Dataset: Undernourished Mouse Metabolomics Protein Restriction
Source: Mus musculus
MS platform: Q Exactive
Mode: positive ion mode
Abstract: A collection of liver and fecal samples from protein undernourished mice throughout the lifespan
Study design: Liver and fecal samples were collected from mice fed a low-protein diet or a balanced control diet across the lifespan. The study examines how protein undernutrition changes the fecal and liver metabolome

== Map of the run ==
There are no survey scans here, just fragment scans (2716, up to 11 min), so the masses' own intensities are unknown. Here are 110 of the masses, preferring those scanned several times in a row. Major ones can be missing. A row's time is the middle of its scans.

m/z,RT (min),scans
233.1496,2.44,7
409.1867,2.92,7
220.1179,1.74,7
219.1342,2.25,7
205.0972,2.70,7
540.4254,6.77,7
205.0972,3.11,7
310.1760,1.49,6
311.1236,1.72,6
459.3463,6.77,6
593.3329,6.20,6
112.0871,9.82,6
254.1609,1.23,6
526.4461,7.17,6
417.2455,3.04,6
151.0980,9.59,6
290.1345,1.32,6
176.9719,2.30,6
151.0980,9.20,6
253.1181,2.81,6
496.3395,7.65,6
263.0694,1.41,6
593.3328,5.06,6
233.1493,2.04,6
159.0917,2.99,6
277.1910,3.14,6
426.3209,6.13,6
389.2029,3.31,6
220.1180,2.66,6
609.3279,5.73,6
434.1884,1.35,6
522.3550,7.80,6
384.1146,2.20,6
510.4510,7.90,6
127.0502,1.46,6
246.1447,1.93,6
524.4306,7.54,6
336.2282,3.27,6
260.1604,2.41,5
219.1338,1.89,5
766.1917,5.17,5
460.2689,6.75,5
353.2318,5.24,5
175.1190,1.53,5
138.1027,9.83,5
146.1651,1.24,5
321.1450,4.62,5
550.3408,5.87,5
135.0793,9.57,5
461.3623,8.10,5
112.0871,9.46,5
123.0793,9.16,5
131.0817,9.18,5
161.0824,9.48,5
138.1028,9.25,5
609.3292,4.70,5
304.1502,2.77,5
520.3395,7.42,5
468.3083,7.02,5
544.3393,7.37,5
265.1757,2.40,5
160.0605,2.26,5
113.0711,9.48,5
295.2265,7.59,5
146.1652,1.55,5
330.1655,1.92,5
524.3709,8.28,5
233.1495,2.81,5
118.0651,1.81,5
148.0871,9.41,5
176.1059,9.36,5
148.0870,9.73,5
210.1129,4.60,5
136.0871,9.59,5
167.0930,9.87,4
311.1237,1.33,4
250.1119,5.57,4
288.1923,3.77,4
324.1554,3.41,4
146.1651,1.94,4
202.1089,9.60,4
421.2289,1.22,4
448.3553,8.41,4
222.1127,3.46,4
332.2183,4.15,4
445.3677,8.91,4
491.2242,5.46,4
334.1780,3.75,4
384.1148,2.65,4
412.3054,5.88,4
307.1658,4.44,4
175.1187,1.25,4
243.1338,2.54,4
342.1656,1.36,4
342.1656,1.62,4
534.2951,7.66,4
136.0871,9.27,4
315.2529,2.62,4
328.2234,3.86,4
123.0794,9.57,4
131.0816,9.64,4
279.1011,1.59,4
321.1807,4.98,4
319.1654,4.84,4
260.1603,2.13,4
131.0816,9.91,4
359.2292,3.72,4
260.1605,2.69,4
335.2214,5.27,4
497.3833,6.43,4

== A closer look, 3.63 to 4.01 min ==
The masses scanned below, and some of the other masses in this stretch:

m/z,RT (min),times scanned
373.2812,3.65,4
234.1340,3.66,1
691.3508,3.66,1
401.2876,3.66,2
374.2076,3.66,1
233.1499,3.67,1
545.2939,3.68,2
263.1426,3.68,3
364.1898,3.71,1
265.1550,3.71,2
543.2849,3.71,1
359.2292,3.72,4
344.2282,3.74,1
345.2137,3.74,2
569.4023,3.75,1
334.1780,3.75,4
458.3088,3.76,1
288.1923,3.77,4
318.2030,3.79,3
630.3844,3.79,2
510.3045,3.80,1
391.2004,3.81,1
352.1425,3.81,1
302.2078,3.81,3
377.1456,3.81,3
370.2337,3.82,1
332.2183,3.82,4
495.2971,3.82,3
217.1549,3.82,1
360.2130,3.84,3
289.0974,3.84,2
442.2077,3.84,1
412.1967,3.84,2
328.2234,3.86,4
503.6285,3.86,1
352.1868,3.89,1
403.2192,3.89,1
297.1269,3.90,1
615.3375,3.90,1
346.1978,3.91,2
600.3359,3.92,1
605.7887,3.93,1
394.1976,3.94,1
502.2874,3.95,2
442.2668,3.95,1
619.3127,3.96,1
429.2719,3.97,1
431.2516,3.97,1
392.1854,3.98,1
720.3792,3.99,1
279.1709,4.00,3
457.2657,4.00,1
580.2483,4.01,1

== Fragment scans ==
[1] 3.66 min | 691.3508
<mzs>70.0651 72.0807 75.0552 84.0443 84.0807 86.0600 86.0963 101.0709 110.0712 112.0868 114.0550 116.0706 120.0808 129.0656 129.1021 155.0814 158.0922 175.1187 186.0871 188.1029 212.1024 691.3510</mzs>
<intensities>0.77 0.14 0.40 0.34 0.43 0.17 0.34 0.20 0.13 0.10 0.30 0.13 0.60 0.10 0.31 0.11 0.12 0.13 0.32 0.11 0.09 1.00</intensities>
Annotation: C30H47N10O9+; most likely C30H46N10O9 as [M+H]+. No structure assigned. Estimated probability 0.93.
Assigned peaks: m/z 70.0651 C4H8N+; m/z 72.0807 C4H10N+; m/z 75.0552 C2H7N2O+; m/z 84.0443 C4H6NO+; m/z 84.0807 C5H10N+; m/z 86.0600 C4H8NO+; m/z 86.0963 C5H12N+; m/z 101.0709 C4H9N2O+; m/z 110.0712 C5H8N3+; m/z 112.0868 C5H10N3+; m/z 114.0550 C5H8NO2+; m/z 116.0706 C5H10NO2+; m/z 120.0808 C8H10N+; m/z 129.0656 C5H9N2O2+; m/z 129.1021 C6H13N2O+; m/z 155.0814 C7H11N2O2+; m/z 158.0922 C6H12N3O2+; m/z 175.1187 C6H15N4O2+; m/z 186.0871 C7H12N3O3+; m/z 188.1029 C7H14N3O3+; m/z 212.1024 C9H14N3O3+; m/z 691.3510 precursor
Ranked candidates for C30H46N10O9 [M+H]+: CC(=O)NC(C)C(=O)NCC(=O)NC(CCC(N)=O)C(=O)NC(C)C(=O)NC(Cc1ccccc1)C(=O)NC(CCCNC(=N)N)C(=O)O (in silico): 22%; something else: 78%

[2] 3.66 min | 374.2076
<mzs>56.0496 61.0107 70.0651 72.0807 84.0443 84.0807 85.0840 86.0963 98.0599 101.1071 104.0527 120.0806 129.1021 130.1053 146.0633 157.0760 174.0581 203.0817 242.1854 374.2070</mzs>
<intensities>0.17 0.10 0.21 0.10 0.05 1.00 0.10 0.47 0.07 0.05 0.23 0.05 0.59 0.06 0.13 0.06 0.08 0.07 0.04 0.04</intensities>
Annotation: By mass alone: 157.0760 C10H9N2+, 129.1021 C6H13N2O+, 98.0599 C5H8NO+, 86.0963 C5H12N+, 84.0807 C5H10N+, 84.0443 C4H6NO+, 72.0807 C4H10N+, 70.0651 C4H8N+, 56.0496 C3H6N+. Commonly read as 86.0963 (leucine or isoleucine immonium), 84.0807 (lysine or pipecolate immonium), 70.0651 (proline immonium), though other structures fit. Candidate ion formulas, none certain: C20H28N3O4+ 0.30. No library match.

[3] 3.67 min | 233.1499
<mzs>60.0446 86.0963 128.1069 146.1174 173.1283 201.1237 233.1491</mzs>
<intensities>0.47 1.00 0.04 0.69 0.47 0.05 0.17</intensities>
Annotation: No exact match. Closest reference: Ser-Ile, CCC(C)C(NC(=O)C(N)CO)C(=O)O ([M+H]+ 219.1339), shifted by +14.0157 (+CH2). 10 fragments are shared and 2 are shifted. Ion C10H21N2O4+, neutral C10H20N2O4. Likely change: one more CH2 (methylated form or homolog). The formula is firmer than the structure.
Assigned peaks: m/z 60.0446 C2H6NO+; m/z 86.0963 C5H12N+; m/z 128.1069 C7H14NO+; m/z 146.1174 C7H16NO2+; m/z 173.1283 C8H17N2O2+; m/z 201.1237 C9H17N2O3+; m/z 233.1491 precursor

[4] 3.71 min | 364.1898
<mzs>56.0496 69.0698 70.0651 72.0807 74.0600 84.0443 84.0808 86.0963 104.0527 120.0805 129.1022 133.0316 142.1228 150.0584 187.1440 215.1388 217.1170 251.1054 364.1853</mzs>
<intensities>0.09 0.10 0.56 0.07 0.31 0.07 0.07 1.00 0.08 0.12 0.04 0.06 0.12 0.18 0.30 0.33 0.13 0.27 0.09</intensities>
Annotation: C15H30N3O5S+; most likely C15H29N3O5S as [M+H]+. No structure assigned. Estimated probability 0.96.
Assigned peaks: m/z 56.0496 C3H6N+; m/z 69.0698 C5H9+; m/z 70.0651 C4H8N+; m/z 72.0807 C4H10N+; m/z 74.0600 C3H8NO+; m/z 84.0443 C4H6NO+; m/z 84.0808 C5H10N+; m/z 86.0963 C5H12N+; m/z 104.0527 C4H10NS+; m/z 120.0805 C8H10N+; m/z 129.1022 C6H13N2O+; m/z 133.0316 C5H9O2S+; m/z 142.1228 C8H16NO+; m/z 150.0584 C5H12NO2S+; m/z 187.1440 C9H19N2O2+; m/z 215.1388 C10H19N2O3+; m/z 251.1054 C9H19N2O4S+; m/z 364.1853 precursor

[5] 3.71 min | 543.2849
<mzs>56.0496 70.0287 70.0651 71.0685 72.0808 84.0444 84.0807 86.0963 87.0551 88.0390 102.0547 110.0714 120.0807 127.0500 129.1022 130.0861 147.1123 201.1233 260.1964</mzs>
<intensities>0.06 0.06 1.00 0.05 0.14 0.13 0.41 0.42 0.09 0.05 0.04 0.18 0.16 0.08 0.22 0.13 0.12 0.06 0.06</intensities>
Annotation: By mass alone: 147.1123 C6H15N2O2+, 130.0861 C6H12NO2+, 129.1022 C6H13N2O+, 127.0500 C5H7N2O2+, 120.0807 C8H10N+, 110.0714 C5H8N3+, 88.0390 C3H6NO2+, 87.0551 C3H7N2O+, 86.0963 C5H12N+, 84.0807 C5H10N+, 84.0444 C4H6NO+, 72.0808 C4H10N+, 70.0651 C4H8N+, 70.0287 C3H4NO+, 56.0496 C3H6N+. Commonly read as 120.0807 (phenylalanine immonium), 110.0714 (histidine immonium), 86.0963 (leucine or isoleucine immonium), though other structures fit. No formula scored well. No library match.

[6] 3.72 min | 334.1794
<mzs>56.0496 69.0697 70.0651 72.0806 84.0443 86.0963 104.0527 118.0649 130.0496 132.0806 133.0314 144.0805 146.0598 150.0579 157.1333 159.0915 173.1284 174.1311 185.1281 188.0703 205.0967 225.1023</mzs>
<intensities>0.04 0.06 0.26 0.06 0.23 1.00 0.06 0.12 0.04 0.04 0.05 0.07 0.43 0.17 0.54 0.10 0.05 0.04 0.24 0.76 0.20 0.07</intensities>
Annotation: C14H28N3O4S+; most likely C14H27N3O4S as [M+H]+. No structure assigned. Estimated probability 0.97.
Assigned peaks: m/z 56.0496 C3H6N+; m/z 69.0697 C5H9+; m/z 70.0651 C4H8N+; m/z 72.0806 C4H10N+; m/z 84.0443 C4H6NO+; m/z 86.0963 C5H12N+; m/z 104.0527 C4H10NS+; m/z 118.0649 C8H8N+; m/z 130.0496 C5H8NO3+; m/z 132.0806 C9H10N+; m/z 133.0314 C5H9O2S+; m/z 144.0805 C10H10N+; m/z 146.0598 C9H8NO+; m/z 150.0579 C5H12NO2S+; m/z 157.1333 C8H17N2O+; m/z 159.0915 C10H11N2+; m/z 173.1284 C8H17N2O2+; m/z 174.1311 C9H20NS+; m/z 185.1281 C9H17N2O2+; m/z 205.0967 C11H13N2O2+
Ranked candidates for C14H27N3O4S [M+H]+: Ala-Ile-Met, CCC(C)C(NC(=O)C(C)N)C(=O)NC(CCSC)C(=O)O: 47%; something else: 53%

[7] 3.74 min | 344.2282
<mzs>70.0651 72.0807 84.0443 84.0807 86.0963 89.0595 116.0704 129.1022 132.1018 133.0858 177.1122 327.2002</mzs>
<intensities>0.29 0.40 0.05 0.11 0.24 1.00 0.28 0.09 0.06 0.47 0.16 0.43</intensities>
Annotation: Composition C14H34NO8+; not identified further. Estimated probability 1.00.
Assigned peaks: m/z 89.0595 C4H9O2+; m/z 133.0858 C6H13O3+; m/z 177.1122 C8H17O4+; m/z 327.2002 C14H31O8+

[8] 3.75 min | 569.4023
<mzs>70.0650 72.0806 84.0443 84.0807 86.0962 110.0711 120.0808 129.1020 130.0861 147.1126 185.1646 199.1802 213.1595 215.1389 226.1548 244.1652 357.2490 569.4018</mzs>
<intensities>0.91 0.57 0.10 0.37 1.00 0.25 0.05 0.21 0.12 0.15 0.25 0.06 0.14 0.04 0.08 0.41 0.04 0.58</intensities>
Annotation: C28H53N6O6+; most likely C28H52N6O6 as [M+H]+. No structure assigned. Estimated probability 0.99.
Assigned peaks: m/z 70.0650 C4H8N+; m/z 72.0806 C4H10N+; m/z 84.0443 C4H6NO+; m/z 84.0807 C5H10N+; m/z 86.0962 C5H12N+; m/z 110.0711 C5H8N3+; m/z 120.0808 C8H10N+; m/z 129.1020 C6H13N2O+; m/z 130.0861 C6H12NO2+; m/z 147.1126 C6H15N2O2+; m/z 185.1646 C10H21N2O+; m/z 199.1802 C11H23N2O+; m/z 213.1595 C11H21N2O2+; m/z 215.1389 C10H19N2O3+; m/z 226.1548 C11H20N3O2+; m/z 244.1652 C11H22N3O3+; m/z 357.2490 C17H33N4O4+; m/z 569.4018 precursor

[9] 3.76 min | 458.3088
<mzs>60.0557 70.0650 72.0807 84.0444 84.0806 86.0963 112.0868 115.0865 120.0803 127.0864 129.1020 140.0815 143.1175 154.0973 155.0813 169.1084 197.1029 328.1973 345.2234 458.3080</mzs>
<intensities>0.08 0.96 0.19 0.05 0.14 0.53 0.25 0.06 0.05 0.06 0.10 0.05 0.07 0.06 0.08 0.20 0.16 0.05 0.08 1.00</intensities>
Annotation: C20H40N7O5+; most likely C20H39N7O5 as [M+H]+. No structure assigned. Estimated probability 0.94.
Assigned peaks: m/z 70.0650 C4H8N+; m/z 72.0807 C4H10N+; m/z 84.0444 C4H6NO+; m/z 84.0806 C5H10N+; m/z 86.0963 C5H12N+; m/z 112.0868 C5H10N3+; m/z 115.0865 C5H11N2O+; m/z 120.0803 C8H10N+; m/z 127.0864 C6H11N2O+; m/z 129.1020 C6H13N2O+; m/z 140.0815 C6H10N3O+; m/z 143.1175 C7H15N2O+; m/z 154.0973 C7H12N3O+; m/z 155.0813 C7H11N2O2+; m/z 169.1084 C7H13N4O+; m/z 197.1029 C8H13N4O2+; m/z 328.1973 C14H26N5O4+; m/z 345.2234 C14H29N6O4+; m/z 458.3080 precursor

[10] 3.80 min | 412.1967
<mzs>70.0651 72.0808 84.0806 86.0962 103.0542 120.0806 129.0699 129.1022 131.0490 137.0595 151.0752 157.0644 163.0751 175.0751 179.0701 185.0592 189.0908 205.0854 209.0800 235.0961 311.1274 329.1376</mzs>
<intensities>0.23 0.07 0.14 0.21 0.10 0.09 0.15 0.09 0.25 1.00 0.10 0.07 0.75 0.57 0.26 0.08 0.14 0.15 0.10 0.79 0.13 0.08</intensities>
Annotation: Composition C20H30NO8+; not identified further. Estimated probability 0.96.
Assigned peaks: m/z 103.0542 C8H7+; m/z 129.0699 C10H9+; m/z 131.0490 C9H7O+; m/z 137.0595 C8H9O2+; m/z 151.0752 C9H11O2+; m/z 157.0644 C11H9O+; m/z 163.0751 C10H11O2+; m/z 175.0751 C11H11O2+; m/z 179.0701 C10H11O3+; m/z 185.0592 C12H9O2+; m/z 189.0908 C12H13O2+; m/z 205.0854 C12H13O3+; m/z 209.0800 C11H13O4+; m/z 235.0961 C13H15O4+; m/z 311.1274 C19H19O4+; m/z 329.1376 C19H21O5+

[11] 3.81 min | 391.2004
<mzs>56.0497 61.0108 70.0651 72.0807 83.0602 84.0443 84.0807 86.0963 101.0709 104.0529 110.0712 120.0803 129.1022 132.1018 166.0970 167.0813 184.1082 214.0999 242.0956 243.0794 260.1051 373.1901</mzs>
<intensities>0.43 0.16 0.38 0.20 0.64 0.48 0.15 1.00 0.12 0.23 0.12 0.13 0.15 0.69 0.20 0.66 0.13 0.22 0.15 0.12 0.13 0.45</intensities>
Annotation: C16H31N4O5S+; most likely C16H30N4O5S as [M+H]+. No structure assigned. Estimated probability 1.00. Class: Carboxylic acids and derivatives.
Assigned peaks: m/z 56.0497 C3H6N+; m/z 61.0108 C2H5S+; m/z 70.0651 C4H8N+; m/z 72.0807 C4H10N+; m/z 83.0602 C4H7N2+; m/z 84.0443 C4H6NO+; m/z 84.0807 C5H10N+; m/z 86.0963 C5H12N+; m/z 101.0709 C4H9N2O+; m/z 104.0529 C4H10NS+; m/z 110.0712 C5H8N3+; m/z 120.0803 C8H10N+; m/z 129.1022 C6H13N2O+; m/z 132.1018 C6H14NO2+; m/z 166.0970 C8H12N3O+; m/z 167.0813 C8H11N2O2+; m/z 184.1082 C8H14N3O2+; m/z 214.0999 C9H16N3OS+; m/z 242.0956 C10H16N3O2S+; m/z 243.0794 C10H15N2O3S+; m/z 260.1051 C10H18N3O3S+; m/z 373.1901 C16H29N4O4S+
Ranked candidates for C16H30N4O5S [M+H]+: Gln-Met-Leu, CSCCC(NC(=O)C(N)CCC(N)=O)C(=O)NC(CC(C)C)C(=O)O: 12%; something else: 88%

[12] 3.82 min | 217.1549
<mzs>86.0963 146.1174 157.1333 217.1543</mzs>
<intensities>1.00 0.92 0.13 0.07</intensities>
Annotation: C10H21N2O3+; most likely C10H20N2O3 as [M+H]+. No structure assigned. Estimated probability 0.99.
Assigned peaks: m/z 86.0963 C5H12N+; m/z 146.1174 C7H16NO2+; m/z 157.1333 C8H17N2O+; m/z 217.1543 precursor

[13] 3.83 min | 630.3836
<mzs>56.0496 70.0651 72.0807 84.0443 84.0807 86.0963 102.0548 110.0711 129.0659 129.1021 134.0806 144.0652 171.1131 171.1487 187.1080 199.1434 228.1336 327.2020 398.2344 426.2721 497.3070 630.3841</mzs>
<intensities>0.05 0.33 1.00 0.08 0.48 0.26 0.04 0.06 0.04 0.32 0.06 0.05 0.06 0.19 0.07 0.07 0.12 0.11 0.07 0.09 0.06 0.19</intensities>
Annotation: By mass alone: 134.0806 C5H12NO3+, 129.1021 C6H13N2O+, 110.0711 C5H8N3+, 86.0963 C5H12N+, 84.0807 C5H10N+, 84.0443 C4H6NO+, 72.0807 C4H10N+, 70.0651 C4H8N+. Commonly read as 86.0963 (leucine or isoleucine immonium), 84.0807 (lysine or pipecolate immonium), 70.0651 (proline immonium), though other structures fit. No formula scored well. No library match.

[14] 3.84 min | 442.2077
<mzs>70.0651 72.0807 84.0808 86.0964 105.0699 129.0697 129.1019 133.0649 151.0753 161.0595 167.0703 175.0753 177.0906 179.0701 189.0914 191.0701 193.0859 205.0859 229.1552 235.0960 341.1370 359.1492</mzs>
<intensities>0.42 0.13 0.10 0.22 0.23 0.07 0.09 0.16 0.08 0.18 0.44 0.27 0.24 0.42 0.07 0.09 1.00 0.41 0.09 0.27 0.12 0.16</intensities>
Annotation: Composition C21H32NO9+; not identified further. Estimated probability 0.99.
Assigned peaks: m/z 105.0699 C8H9+; m/z 129.0697 C10H9+; m/z 133.0649 C9H9O+; m/z 151.0753 C9H11O2+; m/z 161.0595 C10H9O2+; m/z 167.0703 C9H11O3+; m/z 175.0753 C11H11O2+; m/z 177.0906 C11H13O2+; m/z 179.0701 C10H11O3+; m/z 189.0914 C12H13O2+; m/z 191.0701 C11H11O3+; m/z 193.0859 C11H13O3+; m/z 205.0859 C12H13O3+; m/z 235.0960 C13H15O4+; m/z 341.1370 C20H21O5+; m/z 359.1492 C20H23O6+

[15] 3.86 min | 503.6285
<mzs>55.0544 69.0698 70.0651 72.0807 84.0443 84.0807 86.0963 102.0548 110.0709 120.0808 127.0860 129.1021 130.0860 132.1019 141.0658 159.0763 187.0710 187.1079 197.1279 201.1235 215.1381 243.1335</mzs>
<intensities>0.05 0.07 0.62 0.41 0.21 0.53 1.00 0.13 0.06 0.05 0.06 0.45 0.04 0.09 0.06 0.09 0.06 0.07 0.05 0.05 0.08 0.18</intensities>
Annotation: By mass alone: 159.0763 C6H11N2O3+, 141.0658 C6H9N2O2+, 132.1019 C6H14NO2+, 129.1021 C6H13N2O+, 120.0808 C8H10N+, 110.0709 C5H8N3+, 102.0548 C4H8NO2+, 86.0963 C5H12N+, 84.0807 C5H10N+, 84.0443 C4H6NO+, 72.0807 C4H10N+, 70.0651 C4H8N+, 69.0698 C5H9+, 55.0544 C4H7+. Commonly read as 86.0963 (leucine or isoleucine immonium), 84.0807 (lysine or pipecolate immonium), 84.0443 (glutamate or glutamine fragment), though other structures fit. No formula scored well. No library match.

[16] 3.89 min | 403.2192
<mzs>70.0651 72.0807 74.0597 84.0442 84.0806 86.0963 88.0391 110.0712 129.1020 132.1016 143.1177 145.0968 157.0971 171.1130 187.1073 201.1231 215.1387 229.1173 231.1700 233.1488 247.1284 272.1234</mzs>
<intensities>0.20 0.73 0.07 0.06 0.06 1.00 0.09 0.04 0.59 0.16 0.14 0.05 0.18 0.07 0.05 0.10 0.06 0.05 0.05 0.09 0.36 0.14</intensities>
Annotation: C17H31N4O7+; most likely C17H30N4O7 as [M+H]+. No structure assigned. Estimated probability 0.99. Class: Polypeptides.
Assigned peaks: m/z 70.0651 C4H8N+; m/z 72.0807 C4H10N+; m/z 74.0597 C3H8NO+; m/z 84.0442 C4H6NO+; m/z 84.0806 C5H10N+; m/z 86.0963 C5H12N+; m/z 88.0391 C3H6NO2+; m/z 110.0712 C5H8N3+; m/z 129.1020 C6H13N2O+; m/z 132.1016 C6H14NO2+; m/z 143.1177 C7H15N2O+; m/z 145.0968 C6H13N2O2+; m/z 157.0971 C7H13N2O2+; m/z 171.1130 C8H15N2O2+; m/z 187.1073 C8H15N2O3+; m/z 201.1231 C9H17N2O3+; m/z 215.1387 C10H19N2O3+; m/z 229.1173 C10H17N2O4+; m/z 231.1700 C11H23N2O3+; m/z 233.1488 C10H21N2O4+; m/z 247.1284 C10H19N2O5+; m/z 272.1234 C11H18N3O5+

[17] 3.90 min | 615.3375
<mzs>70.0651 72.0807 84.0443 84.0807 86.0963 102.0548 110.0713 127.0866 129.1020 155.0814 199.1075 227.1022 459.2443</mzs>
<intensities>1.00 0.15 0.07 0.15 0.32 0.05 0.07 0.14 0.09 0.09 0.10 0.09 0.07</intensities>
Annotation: By mass alone: 155.0814 C7H11N2O2+, 129.1020 C6H13N2O+, 127.0866 C6H11N2O+, 110.0713 C5H8N3+, 86.0963 C5H12N+, 84.0807 C5H10N+, 84.0443 C4H6NO+, 72.0807 C4H10N+, 70.0651 C4H8N+. Commonly read as 86.0963 (leucine or isoleucine immonium), 70.0651 (proline immonium), though other structures fit. No formula scored well. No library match.

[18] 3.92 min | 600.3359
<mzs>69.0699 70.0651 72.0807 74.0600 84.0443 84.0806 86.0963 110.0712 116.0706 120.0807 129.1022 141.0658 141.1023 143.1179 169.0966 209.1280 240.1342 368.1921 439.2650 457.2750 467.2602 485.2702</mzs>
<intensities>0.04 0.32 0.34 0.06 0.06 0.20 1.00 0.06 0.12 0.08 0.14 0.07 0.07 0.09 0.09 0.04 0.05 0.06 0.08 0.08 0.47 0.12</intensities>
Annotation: By mass alone: 143.1179 C7H15N2O+, 141.1023 C7H13N2O+, 141.0658 C6H9N2O2+, 129.1022 C6H13N2O+, 120.0807 C8H10N+, 116.0706 C5H10NO2+, 110.0712 C5H8N3+, 86.0963 C5H12N+, 84.0806 C5H10N+, 84.0443 C4H6NO+, 74.0600 C3H8NO+, 72.0807 C4H10N+, 70.0651 C4H8N+. Commonly read as 86.0963 (leucine or isoleucine immonium), 84.0806 (lysine or pipecolate immonium), 70.0651 (proline immonium), though other structures fit. No formula scored well. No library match.

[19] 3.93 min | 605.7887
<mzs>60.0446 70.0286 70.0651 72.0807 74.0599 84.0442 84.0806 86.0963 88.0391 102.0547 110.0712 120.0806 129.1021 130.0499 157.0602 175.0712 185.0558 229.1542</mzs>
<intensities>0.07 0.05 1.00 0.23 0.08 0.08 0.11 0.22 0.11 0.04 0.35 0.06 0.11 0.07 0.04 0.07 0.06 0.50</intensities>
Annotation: By mass alone: 130.0499 C5H8NO3+, 129.1021 C6H13N2O+, 120.0806 C8H10N+, 110.0712 C5H8N3+, 88.0391 C3H6NO2+, 86.0963 C5H12N+, 84.0806 C5H10N+, 84.0442 C4H6NO+, 74.0599 C3H8NO+, 72.0807 C4H10N+, 70.0651 C4H8N+, 60.0446 C2H6NO+. Commonly read as 110.0712 (histidine immonium), 86.0963 (leucine or isoleucine immonium), 70.0651 (proline immonium), though other structures fit. No formula scored well. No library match.

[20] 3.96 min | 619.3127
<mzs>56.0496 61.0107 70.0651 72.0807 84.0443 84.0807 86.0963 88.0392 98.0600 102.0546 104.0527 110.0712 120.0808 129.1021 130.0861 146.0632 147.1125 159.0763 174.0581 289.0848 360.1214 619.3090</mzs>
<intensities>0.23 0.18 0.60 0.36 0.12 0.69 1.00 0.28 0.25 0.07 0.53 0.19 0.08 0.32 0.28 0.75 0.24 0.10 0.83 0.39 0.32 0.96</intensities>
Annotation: C26H47N6O9S+; most likely C26H46N6O9S as [M+H]+. No structure assigned. Estimated probability 0.98.
Assigned peaks: m/z 56.0496 C3H6N+; m/z 61.0107 C2H5S+; m/z 70.0651 C4H8N+; m/z 72.0807 C4H10N+; m/z 84.0443 C4H6NO+; m/z 84.0807 C5H10N+; m/z 86.0963 C5H12N+; m/z 88.0392 C3H6NO2+; m/z 98.0600 C5H8NO+; m/z 102.0546 C4H8NO2+; m/z 104.0527 C4H10NS+; m/z 110.0712 C5H8N3+; m/z 120.0808 C8H10N+; m/z 129.1021 C6H13N2O+; m/z 130.0861 C6H12NO2+; m/z 146.0632 C6H12NOS+; m/z 147.1125 C6H15N2O2+; m/z 159.0763 C6H11N2O3+; m/z 174.0581 C7H12NO2S+; m/z 360.1214 C14H22N3O6S+; m/z 619.3090 precursor
Ranked candidates for C26H46N6O9S [M+H]+: CCC(C)C(NC(=O)C(C)NC(=O)C(CC(=O)O)NC(=O)C(CCSC)NC(C)=O)C(=O)NC(CCCCN)C(=O)O (in silico): 15%; something else: 85%

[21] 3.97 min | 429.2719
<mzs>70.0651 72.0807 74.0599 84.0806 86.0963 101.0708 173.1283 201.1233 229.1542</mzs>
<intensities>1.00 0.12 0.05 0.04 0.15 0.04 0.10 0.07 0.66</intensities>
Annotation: C20H37N4O6+; most likely C20H36N4O6 as [M+H]+. No structure assigned. Estimated probability 0.99.
Assigned peaks: m/z 70.0651 C4H8N+; m/z 72.0807 C4H10N+; m/z 74.0599 C3H8NO+; m/z 84.0806 C5H10N+; m/z 86.0963 C5H12N+; m/z 101.0708 C4H9N2O+; m/z 173.1283 C8H17N2O2+; m/z 201.1233 C9H17N2O3+; m/z 229.1542 C11H21N2O3+
Ranked candidates for C20H36N4O6 [M+H]+: CCC(C)C(NC(=O)C1CCCN1C(=O)C(NC(=O)C(N)C(C)O)C(C)C)C(=O)O (in silico): 9%; CC(C)CC(NC(=O)C1CCCN1C(=O)C(NC(=O)C(N)C(C)O)C(C)C)C(=O)O (in silico): 3%; something else: 88%

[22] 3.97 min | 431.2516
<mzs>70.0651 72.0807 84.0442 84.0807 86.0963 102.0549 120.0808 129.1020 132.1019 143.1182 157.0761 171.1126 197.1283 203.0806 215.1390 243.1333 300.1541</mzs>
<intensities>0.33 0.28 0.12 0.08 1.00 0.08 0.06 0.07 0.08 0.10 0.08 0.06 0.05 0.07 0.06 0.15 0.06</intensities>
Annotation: C19H35N4O7+; most likely C19H34N4O7 as [M+H]+. No structure assigned. Estimated probability 0.96.
Assigned peaks: m/z 70.0651 C4H8N+; m/z 72.0807 C4H10N+; m/z 84.0442 C4H6NO+; m/z 84.0807 C5H10N+; m/z 86.0963 C5H12N+; m/z 102.0549 C4H8NO2+; m/z 120.0808 C8H10N+; m/z 129.1020 C6H13N2O+; m/z 132.1019 C6H14NO2+; m/z 143.1182 C7H15N2O+; m/z 157.0761 C10H9N2+; m/z 171.1126 C8H15N2O2+; m/z 197.1283 C10H17N2O2+; m/z 203.0806 C11H11N2O2+; m/z 215.1390 C10H19N2O3+; m/z 243.1333 C11H19N2O4+; m/z 300.1541 C13H22N3O5+

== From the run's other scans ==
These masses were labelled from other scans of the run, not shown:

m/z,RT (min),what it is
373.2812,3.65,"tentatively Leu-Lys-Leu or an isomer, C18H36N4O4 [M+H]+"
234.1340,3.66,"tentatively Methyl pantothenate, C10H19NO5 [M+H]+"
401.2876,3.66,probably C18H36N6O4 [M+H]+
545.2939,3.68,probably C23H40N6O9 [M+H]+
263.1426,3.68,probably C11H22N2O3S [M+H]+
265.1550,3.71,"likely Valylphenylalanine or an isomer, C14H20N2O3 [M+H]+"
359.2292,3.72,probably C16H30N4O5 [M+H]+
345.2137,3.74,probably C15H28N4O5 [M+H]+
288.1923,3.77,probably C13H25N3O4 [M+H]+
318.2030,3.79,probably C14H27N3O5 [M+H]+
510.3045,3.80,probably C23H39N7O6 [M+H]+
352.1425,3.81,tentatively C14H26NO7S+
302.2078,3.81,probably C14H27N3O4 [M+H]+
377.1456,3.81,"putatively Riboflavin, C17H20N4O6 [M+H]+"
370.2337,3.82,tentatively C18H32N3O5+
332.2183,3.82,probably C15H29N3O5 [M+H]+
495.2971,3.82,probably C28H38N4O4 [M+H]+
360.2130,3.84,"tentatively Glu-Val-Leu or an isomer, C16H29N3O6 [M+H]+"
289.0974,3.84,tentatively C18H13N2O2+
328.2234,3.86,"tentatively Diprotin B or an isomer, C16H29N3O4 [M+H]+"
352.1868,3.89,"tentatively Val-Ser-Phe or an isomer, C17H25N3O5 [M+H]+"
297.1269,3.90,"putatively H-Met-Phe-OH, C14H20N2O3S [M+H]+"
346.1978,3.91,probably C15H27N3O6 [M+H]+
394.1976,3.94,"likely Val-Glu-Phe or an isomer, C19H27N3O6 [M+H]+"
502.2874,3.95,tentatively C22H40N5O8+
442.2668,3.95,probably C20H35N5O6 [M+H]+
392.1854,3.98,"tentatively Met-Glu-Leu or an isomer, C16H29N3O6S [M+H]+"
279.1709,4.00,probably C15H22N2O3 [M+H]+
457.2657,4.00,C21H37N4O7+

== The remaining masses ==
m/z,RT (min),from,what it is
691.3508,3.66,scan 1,probably C30H46N10O9 [M+H]+
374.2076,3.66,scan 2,unknown
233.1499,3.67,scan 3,probably C10H20N2O4 [M+H]+
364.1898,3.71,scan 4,probably C15H29N3O5S [M+H]+
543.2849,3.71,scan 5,unknown
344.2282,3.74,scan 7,C14H34NO8+
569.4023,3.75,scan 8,probably C28H52N6O6 [M+H]+
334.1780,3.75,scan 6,probably C14H27N3O4S [M+H]+
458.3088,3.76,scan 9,probably C20H39N7O5 [M+H]+
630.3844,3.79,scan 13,unknown
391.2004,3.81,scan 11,probably C16H30N4O5S [M+H]+
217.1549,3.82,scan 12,probably C10H20N2O3 [M+H]+
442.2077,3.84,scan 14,C21H32NO9+
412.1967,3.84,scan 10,C20H30NO8+
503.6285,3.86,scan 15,unknown
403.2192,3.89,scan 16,probably C17H30N4O7 [M+H]+
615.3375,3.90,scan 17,unknown
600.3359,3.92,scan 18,unknown
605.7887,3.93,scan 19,unknown
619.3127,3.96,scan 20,probably C26H46N6O9S [M+H]+
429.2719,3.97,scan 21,probably C20H36N4O6 [M+H]+
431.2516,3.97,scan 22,probably C19H34N4O7 [M+H]+
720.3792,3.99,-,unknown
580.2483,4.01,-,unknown